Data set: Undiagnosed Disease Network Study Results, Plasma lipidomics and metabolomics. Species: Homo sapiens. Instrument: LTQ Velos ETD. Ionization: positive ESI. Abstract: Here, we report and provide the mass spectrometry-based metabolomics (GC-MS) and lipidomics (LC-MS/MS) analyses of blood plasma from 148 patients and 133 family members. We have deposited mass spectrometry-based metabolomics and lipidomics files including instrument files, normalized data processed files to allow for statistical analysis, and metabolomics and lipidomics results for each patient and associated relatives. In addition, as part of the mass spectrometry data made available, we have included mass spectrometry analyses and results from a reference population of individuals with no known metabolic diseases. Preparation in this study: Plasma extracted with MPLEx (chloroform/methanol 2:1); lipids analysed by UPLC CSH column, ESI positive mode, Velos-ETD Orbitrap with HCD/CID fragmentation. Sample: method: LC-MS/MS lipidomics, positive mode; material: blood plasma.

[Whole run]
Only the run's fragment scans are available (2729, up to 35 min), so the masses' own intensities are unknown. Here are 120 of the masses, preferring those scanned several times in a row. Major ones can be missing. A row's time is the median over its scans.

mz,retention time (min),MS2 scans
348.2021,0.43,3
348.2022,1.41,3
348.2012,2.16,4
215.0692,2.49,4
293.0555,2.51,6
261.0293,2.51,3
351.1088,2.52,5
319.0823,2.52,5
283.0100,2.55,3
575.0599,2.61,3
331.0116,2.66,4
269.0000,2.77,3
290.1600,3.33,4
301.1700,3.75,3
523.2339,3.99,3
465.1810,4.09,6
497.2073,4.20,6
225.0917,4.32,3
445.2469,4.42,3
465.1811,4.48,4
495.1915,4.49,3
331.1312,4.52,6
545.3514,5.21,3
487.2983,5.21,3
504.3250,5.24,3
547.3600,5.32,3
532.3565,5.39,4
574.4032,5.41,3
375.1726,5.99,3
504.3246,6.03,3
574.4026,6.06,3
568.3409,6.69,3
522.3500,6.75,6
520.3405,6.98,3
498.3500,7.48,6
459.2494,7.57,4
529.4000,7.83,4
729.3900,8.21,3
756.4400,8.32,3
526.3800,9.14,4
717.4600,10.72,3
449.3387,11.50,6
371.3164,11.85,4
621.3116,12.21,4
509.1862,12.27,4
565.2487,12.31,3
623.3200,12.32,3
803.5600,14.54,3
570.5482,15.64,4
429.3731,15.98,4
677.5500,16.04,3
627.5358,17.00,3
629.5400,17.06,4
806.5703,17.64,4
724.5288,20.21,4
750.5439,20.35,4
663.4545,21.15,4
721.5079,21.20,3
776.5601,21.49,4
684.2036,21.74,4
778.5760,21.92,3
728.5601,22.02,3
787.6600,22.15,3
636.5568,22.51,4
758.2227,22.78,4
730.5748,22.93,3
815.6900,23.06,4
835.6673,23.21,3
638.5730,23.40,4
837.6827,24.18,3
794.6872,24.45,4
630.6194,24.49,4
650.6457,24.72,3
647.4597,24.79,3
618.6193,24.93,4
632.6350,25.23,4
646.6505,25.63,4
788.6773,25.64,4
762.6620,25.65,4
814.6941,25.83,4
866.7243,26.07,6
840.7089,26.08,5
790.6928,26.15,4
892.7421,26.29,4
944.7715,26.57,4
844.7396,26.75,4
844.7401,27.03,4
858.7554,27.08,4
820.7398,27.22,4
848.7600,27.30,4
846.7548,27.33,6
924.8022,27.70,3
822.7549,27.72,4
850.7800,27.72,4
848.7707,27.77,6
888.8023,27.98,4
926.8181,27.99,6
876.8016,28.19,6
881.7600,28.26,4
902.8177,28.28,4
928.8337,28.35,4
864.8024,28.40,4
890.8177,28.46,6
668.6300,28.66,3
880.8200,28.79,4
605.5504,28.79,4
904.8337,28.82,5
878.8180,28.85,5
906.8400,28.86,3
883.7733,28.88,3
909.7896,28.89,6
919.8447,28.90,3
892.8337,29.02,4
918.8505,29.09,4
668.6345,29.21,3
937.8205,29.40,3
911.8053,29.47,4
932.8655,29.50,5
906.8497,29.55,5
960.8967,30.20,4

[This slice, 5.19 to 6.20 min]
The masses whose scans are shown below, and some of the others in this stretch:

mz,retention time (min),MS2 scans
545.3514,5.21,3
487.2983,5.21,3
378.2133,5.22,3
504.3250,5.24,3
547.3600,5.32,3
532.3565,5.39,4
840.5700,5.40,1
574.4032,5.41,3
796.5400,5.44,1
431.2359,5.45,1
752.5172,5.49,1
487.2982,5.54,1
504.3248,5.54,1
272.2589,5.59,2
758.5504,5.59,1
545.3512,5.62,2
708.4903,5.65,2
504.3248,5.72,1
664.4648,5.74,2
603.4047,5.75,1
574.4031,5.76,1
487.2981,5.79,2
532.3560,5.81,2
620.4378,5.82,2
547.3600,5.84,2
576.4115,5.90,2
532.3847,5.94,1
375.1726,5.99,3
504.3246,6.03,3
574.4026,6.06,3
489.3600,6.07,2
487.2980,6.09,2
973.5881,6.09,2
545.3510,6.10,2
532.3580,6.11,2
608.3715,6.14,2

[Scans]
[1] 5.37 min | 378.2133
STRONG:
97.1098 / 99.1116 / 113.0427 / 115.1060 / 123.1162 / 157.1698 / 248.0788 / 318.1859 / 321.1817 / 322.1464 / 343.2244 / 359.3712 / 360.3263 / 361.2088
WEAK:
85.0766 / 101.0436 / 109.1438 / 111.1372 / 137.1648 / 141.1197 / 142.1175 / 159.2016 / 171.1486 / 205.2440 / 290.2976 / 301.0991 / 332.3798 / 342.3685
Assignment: Low-mass fragments fit 157.1698 C9H21N2+, 123.1162 C9H15+, 85.0766 C4H9N2+.

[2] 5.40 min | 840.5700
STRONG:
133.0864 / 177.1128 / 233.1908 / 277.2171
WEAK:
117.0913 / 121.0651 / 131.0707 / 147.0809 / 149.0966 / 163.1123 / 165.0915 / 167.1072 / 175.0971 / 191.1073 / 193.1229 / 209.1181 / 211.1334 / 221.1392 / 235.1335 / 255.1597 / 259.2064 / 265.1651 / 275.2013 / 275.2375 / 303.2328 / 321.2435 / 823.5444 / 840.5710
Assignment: Likely formula C42H78O15 ([M+NH4]+, ion C42H82NO15+).
Chance of each structure for C42H78O15 [M+NH4]+: Triton X-100.14, CC(C)(C)CC(C)(C)c1ccc(OCCOCCOCCOCCOCCOCCOCCOCCOCCOCCOCCOCCOCCOCCO)cc1: 0.45; CCCCCCCCc1ccc(OCCOCCOCCOCCOCCOCCOCCOCCOCCOCCOCCOCCOCCOCCO)cc1: 0.15; something else: 0.40
Assigned peaks: 117.0913 = C6H13O2+; 121.0651 = C8H9O+; 131.0707 = C6H11O3+; 133.0864 = C6H13O3+; 147.0809 = C10H11O+; 149.0966 = C10H13O+; 165.0915 = C10H13O2+; 167.1072 = C10H15O2+; 175.0971 = C8H15O4+; 177.1128 = C8H17O4+; 191.1073 = C12H15O2+; 209.1181 = C12H17O3+; 211.1334 = C12H19O3+; 221.1392 = C10H21O5+; 233.1908 = C16H25O+; 235.1335 = C14H19O3+; 259.2064 = C18H27O+; 275.2375 = C19H31O+; 277.2171 = C18H29O2+; 303.2328 = C20H31O2+; 321.2435 = C20H33O3+; 840.5710 = precursor

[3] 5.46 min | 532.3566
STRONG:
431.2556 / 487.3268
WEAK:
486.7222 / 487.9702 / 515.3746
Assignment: Candidate ion formulas, none certain: C38H46NO+ 0.09.

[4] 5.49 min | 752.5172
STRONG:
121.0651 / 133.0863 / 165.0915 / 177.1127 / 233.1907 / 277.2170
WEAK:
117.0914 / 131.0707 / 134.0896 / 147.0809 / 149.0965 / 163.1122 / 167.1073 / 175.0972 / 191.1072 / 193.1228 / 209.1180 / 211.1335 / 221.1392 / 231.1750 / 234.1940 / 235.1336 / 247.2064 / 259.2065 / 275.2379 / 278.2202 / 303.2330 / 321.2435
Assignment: [M+NH4]+ of C38H70O13; a weak lead is CC(C)(C)CC(C)(C)c1ccc(OCCOCCOCCOCCOCCOCCOCCOCCOCCOCCOCCOCCO)cc1 or something close to it.
Chance of each structure for C38H70O13 [M+NH4]+: CC(C)(C)CC(C)(C)c1ccc(OCCOCCOCCOCCOCCOCCOCCOCCOCCOCCOCCOCCO)cc1: 0.42; CCCCCCCCc1ccc(OCCOCCOCCOCCOCCOCCOCCOCCOCCOCCOCCOCCO)cc1: 0.17; something else: 0.41
Assigned peaks: 121.0651 = C8H9O+; 131.0707 = C6H11O3+; 133.0863 = C6H13O3+; 147.0809 = C10H11O+; 149.0965 = C10H13O+; 163.1122 = C11H15O+; 165.0915 = C10H13O2+; 167.1073 = C10H15O2+; 175.0972 = C8H15O4+; 177.1127 = C8H17O4+; 191.1072 = C12H15O2+; 209.1180 = C12H17O3+; 233.1907 = C16H25O+; 259.2065 = C18H27O+; 275.2379 = C19H31O+; 277.2170 = C18H29O2+; 321.2435 = C20H33O3+

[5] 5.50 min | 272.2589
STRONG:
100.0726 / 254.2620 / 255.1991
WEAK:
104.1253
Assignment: Composition C16H34NO2+; not identified further. This scan alone may not settle the call. Some main peaks are unassigned, so the spectrum may be mixed.

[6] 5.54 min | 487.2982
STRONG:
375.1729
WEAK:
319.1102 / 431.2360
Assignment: [M+H]+ of C29H43O4P; best candidate, uncertain: CC(C)(C)c1cc2c(c(C(C)(C)C)c1)OP(=O)(O)Oc1c(cc(C(C)(C)C)cc1C(C)(C)C)C2. Likely class: Organic phosphoric acids and derivatives.
Chance of each structure for C29H43O4P [M+H]+: CC(C)(C)c1cc2c(c(C(C)(C)C)c1)OP(=O)(O)Oc1c(cc(C(C)(C)C)cc1C(C)(C)C)C2: 0.54; CC(C)(C)c1ccc2c(C(C)(C)C)c1Cc1c(C(C)(C)C)ccc(c1C(C)(C)C)OP(=O)(O)O2: 0.04; COP1(=O)Oc2c(cc(C(C)(C)C)cc2C(C)(C)C)-c2cc(C(C)(C)C)cc(C(C)(C)C)c2O1: 0.04; CC(C)(C)c1cc2c(c(C(C)(C)C)c1)Cc1c(cc(C(C)(C)C)cc1C(C)(C)C)OP(=O)(O)O2: 0.04; something else: 0.34
Assigned peaks: 319.1102 = C17H20O4P+ loss of C12H24; 375.1729 = C21H28O4P+ loss of C8H16; 431.2360 = C25H36O4P+ loss of C4H8

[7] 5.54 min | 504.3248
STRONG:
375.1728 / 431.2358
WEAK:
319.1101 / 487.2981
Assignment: Comes out with scan 6, and the two masses fit one molecule, C29H43O4P, as [M+H]+ there and [M+NH4]+ here. The ion is then C29H47NO4P+.
Chance of each structure for C29H43O4P [M+NH4]+: CC(C)(C)c1cc2c(c(C(C)(C)C)c1)OP(=O)(O)Oc1c(cc(C(C)(C)C)cc1C(C)(C)C)C2: 0.47; something else: 0.53
Assigned peaks: 319.1101 = C17H20O4P+ loss of C12H27N; 375.1728 = C21H28O4P+ loss of C8H19N; 431.2358 = C25H36O4P+ loss of C4H11N; 487.2981 = C29H44O4P+ loss of NH3

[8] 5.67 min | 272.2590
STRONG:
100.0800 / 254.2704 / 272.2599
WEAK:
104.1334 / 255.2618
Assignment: Composition C16H34NO2+; not identified further.

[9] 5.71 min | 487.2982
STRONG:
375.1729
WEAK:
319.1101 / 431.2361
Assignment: [M+H]+ of C29H43O4P; best candidate, uncertain: CC(C)(C)c1cc2c(c(C(C)(C)C)c1)OP(=O)(O)Oc1c(cc(C(C)(C)C)cc1C(C)(C)C)C2. Likely class: Organic phosphoric acids and derivatives.
Chance of each structure for C29H43O4P [M+H]+: CC(C)(C)c1cc2c(c(C(C)(C)C)c1)OP(=O)(O)Oc1c(cc(C(C)(C)C)cc1C(C)(C)C)C2: 0.53; CC(C)(C)c1ccc2c(C(C)(C)C)c1Cc1c(C(C)(C)C)ccc(c1C(C)(C)C)OP(=O)(O)O2: 0.04; COP1(=O)Oc2c(cc(C(C)(C)C)cc2C(C)(C)C)-c2cc(C(C)(C)C)cc(C(C)(C)C)c2O1: 0.04; CC(C)(C)c1cc2c(c(C(C)(C)C)c1)Cc1c(cc(C(C)(C)C)cc1C(C)(C)C)OP(=O)(O)O2: 0.04; something else: 0.35
Assigned peaks: 319.1101 = C17H20O4P+ loss of C12H24; 375.1729 = C21H28O4P+ loss of C8H16; 431.2361 = C25H36O4P+ loss of C4H8

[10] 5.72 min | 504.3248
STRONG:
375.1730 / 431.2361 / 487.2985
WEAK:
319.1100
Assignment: Comes out with scan 9, and the two masses fit one molecule, C29H43O4P, as [M+H]+ there and [M+NH4]+ here. The ion is then C29H47NO4P+.
Chance of each structure for C29H43O4P [M+NH4]+: CC(C)(C)c1cc2c(c(C(C)(C)C)c1)OP(=O)(O)Oc1c(cc(C(C)(C)C)cc1C(C)(C)C)C2: 0.47; something else: 0.53
Assigned peaks: 319.1100 = C17H20O4P+ loss of C12H27N; 375.1730 = C21H28O4P+ loss of C8H19N; 431.2361 = C25H36O4P+ loss of C4H11N; 487.2985 = C29H44O4P+ loss of NH3

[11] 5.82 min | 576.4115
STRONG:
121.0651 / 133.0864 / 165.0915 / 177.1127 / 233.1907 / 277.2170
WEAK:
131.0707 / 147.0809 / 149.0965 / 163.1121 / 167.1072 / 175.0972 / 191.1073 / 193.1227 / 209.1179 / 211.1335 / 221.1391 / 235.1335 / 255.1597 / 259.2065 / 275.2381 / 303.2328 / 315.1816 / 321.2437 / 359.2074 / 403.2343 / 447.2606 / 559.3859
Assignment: [M+NH4]+ of C30H54O9; best candidate, uncertain: Anapoe-X-114, CC(C)(C)CC(C)(C)c1ccc(OCCOCCOCCOCCOCCOCCOCCOCCO)cc1.
Chance of each structure for C30H54O9 [M+NH4]+: Anapoe-X-114, CC(C)(C)CC(C)(C)c1ccc(OCCOCCOCCOCCOCCOCCOCCOCCO)cc1: 0.61; something else: 0.39
Assigned peaks: 121.0651 = C8H9O+; 131.0707 = C6H11O3+; 133.0864 = C6H13O3+; 147.0809 = C10H11O+; 149.0965 = C10H13O+; 165.0915 = C10H13O2+; 177.1127 = C8H17O4+; 191.1073 = C12H15O2+; 209.1179 = C12H17O3+; 221.1391 = C10H21O5+; 233.1907 = C16H25O+; 259.2065 = C18H27O+; 277.2170 = C18H29O2+; 447.2606 = C22H39O9+ loss of C8H19N; 559.3859 = C30H55O9+ loss of NH3

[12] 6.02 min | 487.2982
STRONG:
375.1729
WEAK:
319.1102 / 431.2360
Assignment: [M+H]+ of C29H43O4P; best candidate, uncertain: CC(C)(C)c1cc2c(c(C(C)(C)C)c1)OP(=O)(O)Oc1c(cc(C(C)(C)C)cc1C(C)(C)C)C2. Likely class: Organic phosphoric acids and derivatives.
Chance of each structure for C29H43O4P [M+H]+: CC(C)(C)c1cc2c(c(C(C)(C)C)c1)OP(=O)(O)Oc1c(cc(C(C)(C)C)cc1C(C)(C)C)C2: 0.54; CC(C)(C)c1ccc2c(C(C)(C)C)c1Cc1c(C(C)(C)C)ccc(c1C(C)(C)C)OP(=O)(O)O2: 0.04; COP1(=O)Oc2c(cc(C(C)(C)C)cc2C(C)(C)C)-c2cc(C(C)(C)C)cc(C(C)(C)C)c2O1: 0.04; CC(C)(C)c1cc2c(c(C(C)(C)C)c1)Cc1c(cc(C(C)(C)C)cc1C(C)(C)C)OP(=O)(O)O2: 0.04; something else: 0.34
Assigned peaks: 319.1102 = C17H20O4P+ loss of C12H24; 375.1729 = C21H28O4P+ loss of C8H16; 431.2360 = C25H36O4P+ loss of C4H8

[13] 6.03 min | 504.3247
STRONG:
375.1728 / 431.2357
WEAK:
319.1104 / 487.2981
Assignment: Elutes with scan 12, and the two masses fit one molecule, C29H43O4P, as [M+H]+ there and [M+NH4]+ here. That would make the ion C29H47NO4P+.
Chance of each structure for C29H43O4P [M+NH4]+: CC(C)(C)c1cc2c(c(C(C)(C)C)c1)OP(=O)(O)Oc1c(cc(C(C)(C)C)cc1C(C)(C)C)C2: 0.47; something else: 0.53
Assigned peaks: 319.1104 = C17H20O4P+ loss of C12H27N; 375.1728 = C21H28O4P+ loss of C8H19N; 431.2357 = C25H36O4P+ loss of C4H11N; 487.2981 = C29H44O4P+ loss of NH3

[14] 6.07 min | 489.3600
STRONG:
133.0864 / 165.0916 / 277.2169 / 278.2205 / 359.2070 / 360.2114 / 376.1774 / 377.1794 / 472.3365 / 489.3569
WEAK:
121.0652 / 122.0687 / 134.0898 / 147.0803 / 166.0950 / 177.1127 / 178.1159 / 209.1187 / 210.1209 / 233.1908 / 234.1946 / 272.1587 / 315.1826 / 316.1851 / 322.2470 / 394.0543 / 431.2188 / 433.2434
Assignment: Composition C26H50NO7+; not identified further. What was isolated is the M+1 isotope of that ion.

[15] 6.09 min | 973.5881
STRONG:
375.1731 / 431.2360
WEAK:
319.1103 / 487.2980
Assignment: Elutes with scan 12, and together they fit one molecule, C29H43O4P, as [M+H]+ there and [2M+H]+ here. That would make the ion C58H87O8P2+.
Assigned peaks: 319.1103 = C17H20O4P+; 375.1731 = C21H28O4P+

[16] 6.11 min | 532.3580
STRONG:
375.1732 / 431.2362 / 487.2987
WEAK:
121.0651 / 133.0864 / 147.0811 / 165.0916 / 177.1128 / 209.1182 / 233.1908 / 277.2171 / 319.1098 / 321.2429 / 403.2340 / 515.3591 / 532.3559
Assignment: Neutral losses: C2H7N to 487.2987. Low-mass fragments fit 133.0864 C6H13O3+, 121.0651 C8H9O+. Candidate ion formulas, none certain: C30H50N3O3S+ 0.19.

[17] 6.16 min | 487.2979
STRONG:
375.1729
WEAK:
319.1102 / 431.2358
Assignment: [M+H]+ of C29H43O4P; best candidate, uncertain: CC(C)(C)c1cc2c(c(C(C)(C)C)c1)OP(=O)(O)Oc1c(cc(C(C)(C)C)cc1C(C)(C)C)C2. Likely class: Organic phosphoric acids and derivatives.
Chance of each structure for C29H43O4P [M+H]+: CC(C)(C)c1cc2c(c(C(C)(C)C)c1)OP(=O)(O)Oc1c(cc(C(C)(C)C)cc1C(C)(C)C)C2: 0.54; CC(C)(C)c1ccc2c(C(C)(C)C)c1Cc1c(C(C)(C)C)ccc(c1C(C)(C)C)OP(=O)(O)O2: 0.04; COP1(=O)Oc2c(cc(C(C)(C)C)cc2C(C)(C)C)-c2cc(C(C)(C)C)cc(C(C)(C)C)c2O1: 0.04; CC(C)(C)c1cc2c(c(C(C)(C)C)c1)Cc1c(cc(C(C)(C)C)cc1C(C)(C)C)OP(=O)(O)O2: 0.04; something else: 0.34
Assigned peaks: 319.1102 = C17H20O4P+ loss of C12H24; 375.1729 = C21H28O4P+ loss of C8H16; 431.2358 = C25H36O4P+ loss of C4H8

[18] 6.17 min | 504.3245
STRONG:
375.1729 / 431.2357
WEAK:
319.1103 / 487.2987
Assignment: Appears at about the same time as scan 12, and the two masses fit one molecule, C29H43O4P, as [M+H]+ there and [M+NH4]+ here. That would make the ion C29H47NO4P+.
Chance of each structure for C29H43O4P [M+NH4]+: CC(C)(C)c1cc2c(c(C(C)(C)C)c1)OP(=O)(O)Oc1c(cc(C(C)(C)C)cc1C(C)(C)C)C2: 0.47; something else: 0.53
Assigned peaks: 319.1103 = C17H20O4P+ loss of C12H27N; 375.1729 = C21H28O4P+ loss of C8H19N; 431.2357 = C25H36O4P+ loss of C4H11N; 487.2987 = C29H44O4P+ loss of NH3

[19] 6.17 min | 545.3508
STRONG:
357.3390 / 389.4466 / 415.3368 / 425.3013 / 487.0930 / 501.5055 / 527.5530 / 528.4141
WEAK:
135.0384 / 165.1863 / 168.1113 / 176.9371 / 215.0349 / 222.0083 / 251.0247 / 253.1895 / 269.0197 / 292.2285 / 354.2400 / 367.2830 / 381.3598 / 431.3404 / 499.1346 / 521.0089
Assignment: Ion formula probably C31H50N2O4P+. This ion alone may not settle the call. Some main peaks are unassigned, so the spectrum may be mixed.

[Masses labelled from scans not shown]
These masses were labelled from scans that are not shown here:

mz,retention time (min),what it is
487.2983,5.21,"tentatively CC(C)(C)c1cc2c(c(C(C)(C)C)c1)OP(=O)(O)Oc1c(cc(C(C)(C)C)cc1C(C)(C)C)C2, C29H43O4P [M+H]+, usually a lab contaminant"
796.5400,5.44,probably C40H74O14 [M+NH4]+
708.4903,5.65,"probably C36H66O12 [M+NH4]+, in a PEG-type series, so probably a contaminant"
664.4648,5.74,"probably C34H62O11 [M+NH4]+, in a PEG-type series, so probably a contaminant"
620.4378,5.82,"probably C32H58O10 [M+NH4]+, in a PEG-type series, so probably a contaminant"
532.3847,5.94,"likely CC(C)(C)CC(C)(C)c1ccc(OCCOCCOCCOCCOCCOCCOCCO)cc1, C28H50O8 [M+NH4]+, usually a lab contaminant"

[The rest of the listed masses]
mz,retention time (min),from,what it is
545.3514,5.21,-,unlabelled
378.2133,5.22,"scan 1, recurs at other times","unlabelled (perhaps background, or a peak's tail)"
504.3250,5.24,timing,"probably [M+NH4]+ of the molecule that gives 487.2983 (C29H43O4P), usually a lab contaminant"
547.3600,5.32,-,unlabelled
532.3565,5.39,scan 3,unlabelled
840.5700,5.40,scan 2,probably C42H78O15 [M+NH4]+
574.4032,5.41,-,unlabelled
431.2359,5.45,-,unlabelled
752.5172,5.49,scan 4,"tentatively CC(C)(C)CC(C)(C)c1ccc(OCCOCCOCCOCCOCCOCCOCCOCCOCCOCCOCCOCCO)cc1 or an isomer, C38H70O13 [M+NH4]+, usually a lab contaminant"
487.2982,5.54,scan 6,"tentatively CC(C)(C)c1cc2c(c(C(C)(C)C)c1)OP(=O)(O)Oc1c(cc(C(C)(C)C)cc1C(C)(C)C)C2, C29H43O4P [M+H]+, usually a lab contaminant"
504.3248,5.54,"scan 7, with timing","probably [M+NH4]+ of the molecule that gives 487.2982 (C29H43O4P), usually a lab contaminant"
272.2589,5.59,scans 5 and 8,probably C16H34NO2+ (the spectrum may be mixed)
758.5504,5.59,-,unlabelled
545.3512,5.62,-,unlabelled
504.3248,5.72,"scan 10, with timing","probably [M+NH4]+ of the molecule that gives 487.2981 (C29H43O4P), usually a lab contaminant"
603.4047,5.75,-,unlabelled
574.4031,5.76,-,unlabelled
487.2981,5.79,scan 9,"tentatively CC(C)(C)c1cc2c(c(C(C)(C)C)c1)OP(=O)(O)Oc1c(cc(C(C)(C)C)cc1C(C)(C)C)C2, C29H43O4P [M+H]+, usually a lab contaminant"
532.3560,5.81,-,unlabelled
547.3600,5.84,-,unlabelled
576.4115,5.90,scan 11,"tentatively Anapoe-X-114, C30H54O9 [M+NH4]+, usually a lab contaminant"
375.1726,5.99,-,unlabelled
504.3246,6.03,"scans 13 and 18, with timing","probably [M+NH4]+ of the molecule that gives 487.2980 (C29H43O4P), usually a lab contaminant"
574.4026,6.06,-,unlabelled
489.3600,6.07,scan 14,perhaps an isotope peak of C26H50NO7+
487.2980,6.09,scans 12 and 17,"tentatively CC(C)(C)c1cc2c(c(C(C)(C)C)c1)OP(=O)(O)Oc1c(cc(C(C)(C)C)cc1C(C)(C)C)C2, C29H43O4P [M+H]+, usually a lab contaminant"
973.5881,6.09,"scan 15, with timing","probably [2M+H]+ of the molecule that gives 487.2980 (C29H43O4P), usually a lab contaminant"
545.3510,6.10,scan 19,tentatively C31H50N2O4P+ (the spectrum may be mixed)
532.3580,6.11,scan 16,unlabelled
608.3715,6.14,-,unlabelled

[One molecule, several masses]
- At 5.21 min, 2 masses probably come from one molecule, tentatively CC(C)(C)c1cc2c(c(C(C)(C)C)c1)OP(=O)(O)Oc1c(cc(C(C)(C)C)cc1C(C)(C)C)C2 (C29H43O4P), usually a lab contaminant: 487.2983 [M+H]+ and 504.3250 [M+NH4]+.
- At 5.54 min, 2 masses probably come from one molecule, tentatively CC(C)(C)c1cc2c(c(C(C)(C)C)c1)OP(=O)(O)Oc1c(cc(C(C)(C)C)cc1C(C)(C)C)C2 (C29H43O4P), usually a lab contaminant: 487.2982 [M+H]+ and 504.3248 [M+NH4]+.
- At 5.79 min, 2 masses probably come from one molecule, tentatively CC(C)(C)c1cc2c(c(C(C)(C)C)c1)OP(=O)(O)Oc1c(cc(C(C)(C)C)cc1C(C)(C)C)C2 (C29H43O4P), usually a lab contaminant: 487.2981 [M+H]+ and 504.3248 [M+NH4]+.
- At 6.09 min, 3 masses probably come from one molecule, tentatively CC(C)(C)c1cc2c(c(C(C)(C)C)c1)OP(=O)(O)Oc1c(cc(C(C)(C)C)cc1C(C)(C)C)C2 (C29H43O4P), usually a lab contaminant: 487.2980 [M+H]+, 504.3246 [M+NH4]+ and 973.5881 [2M+H]+.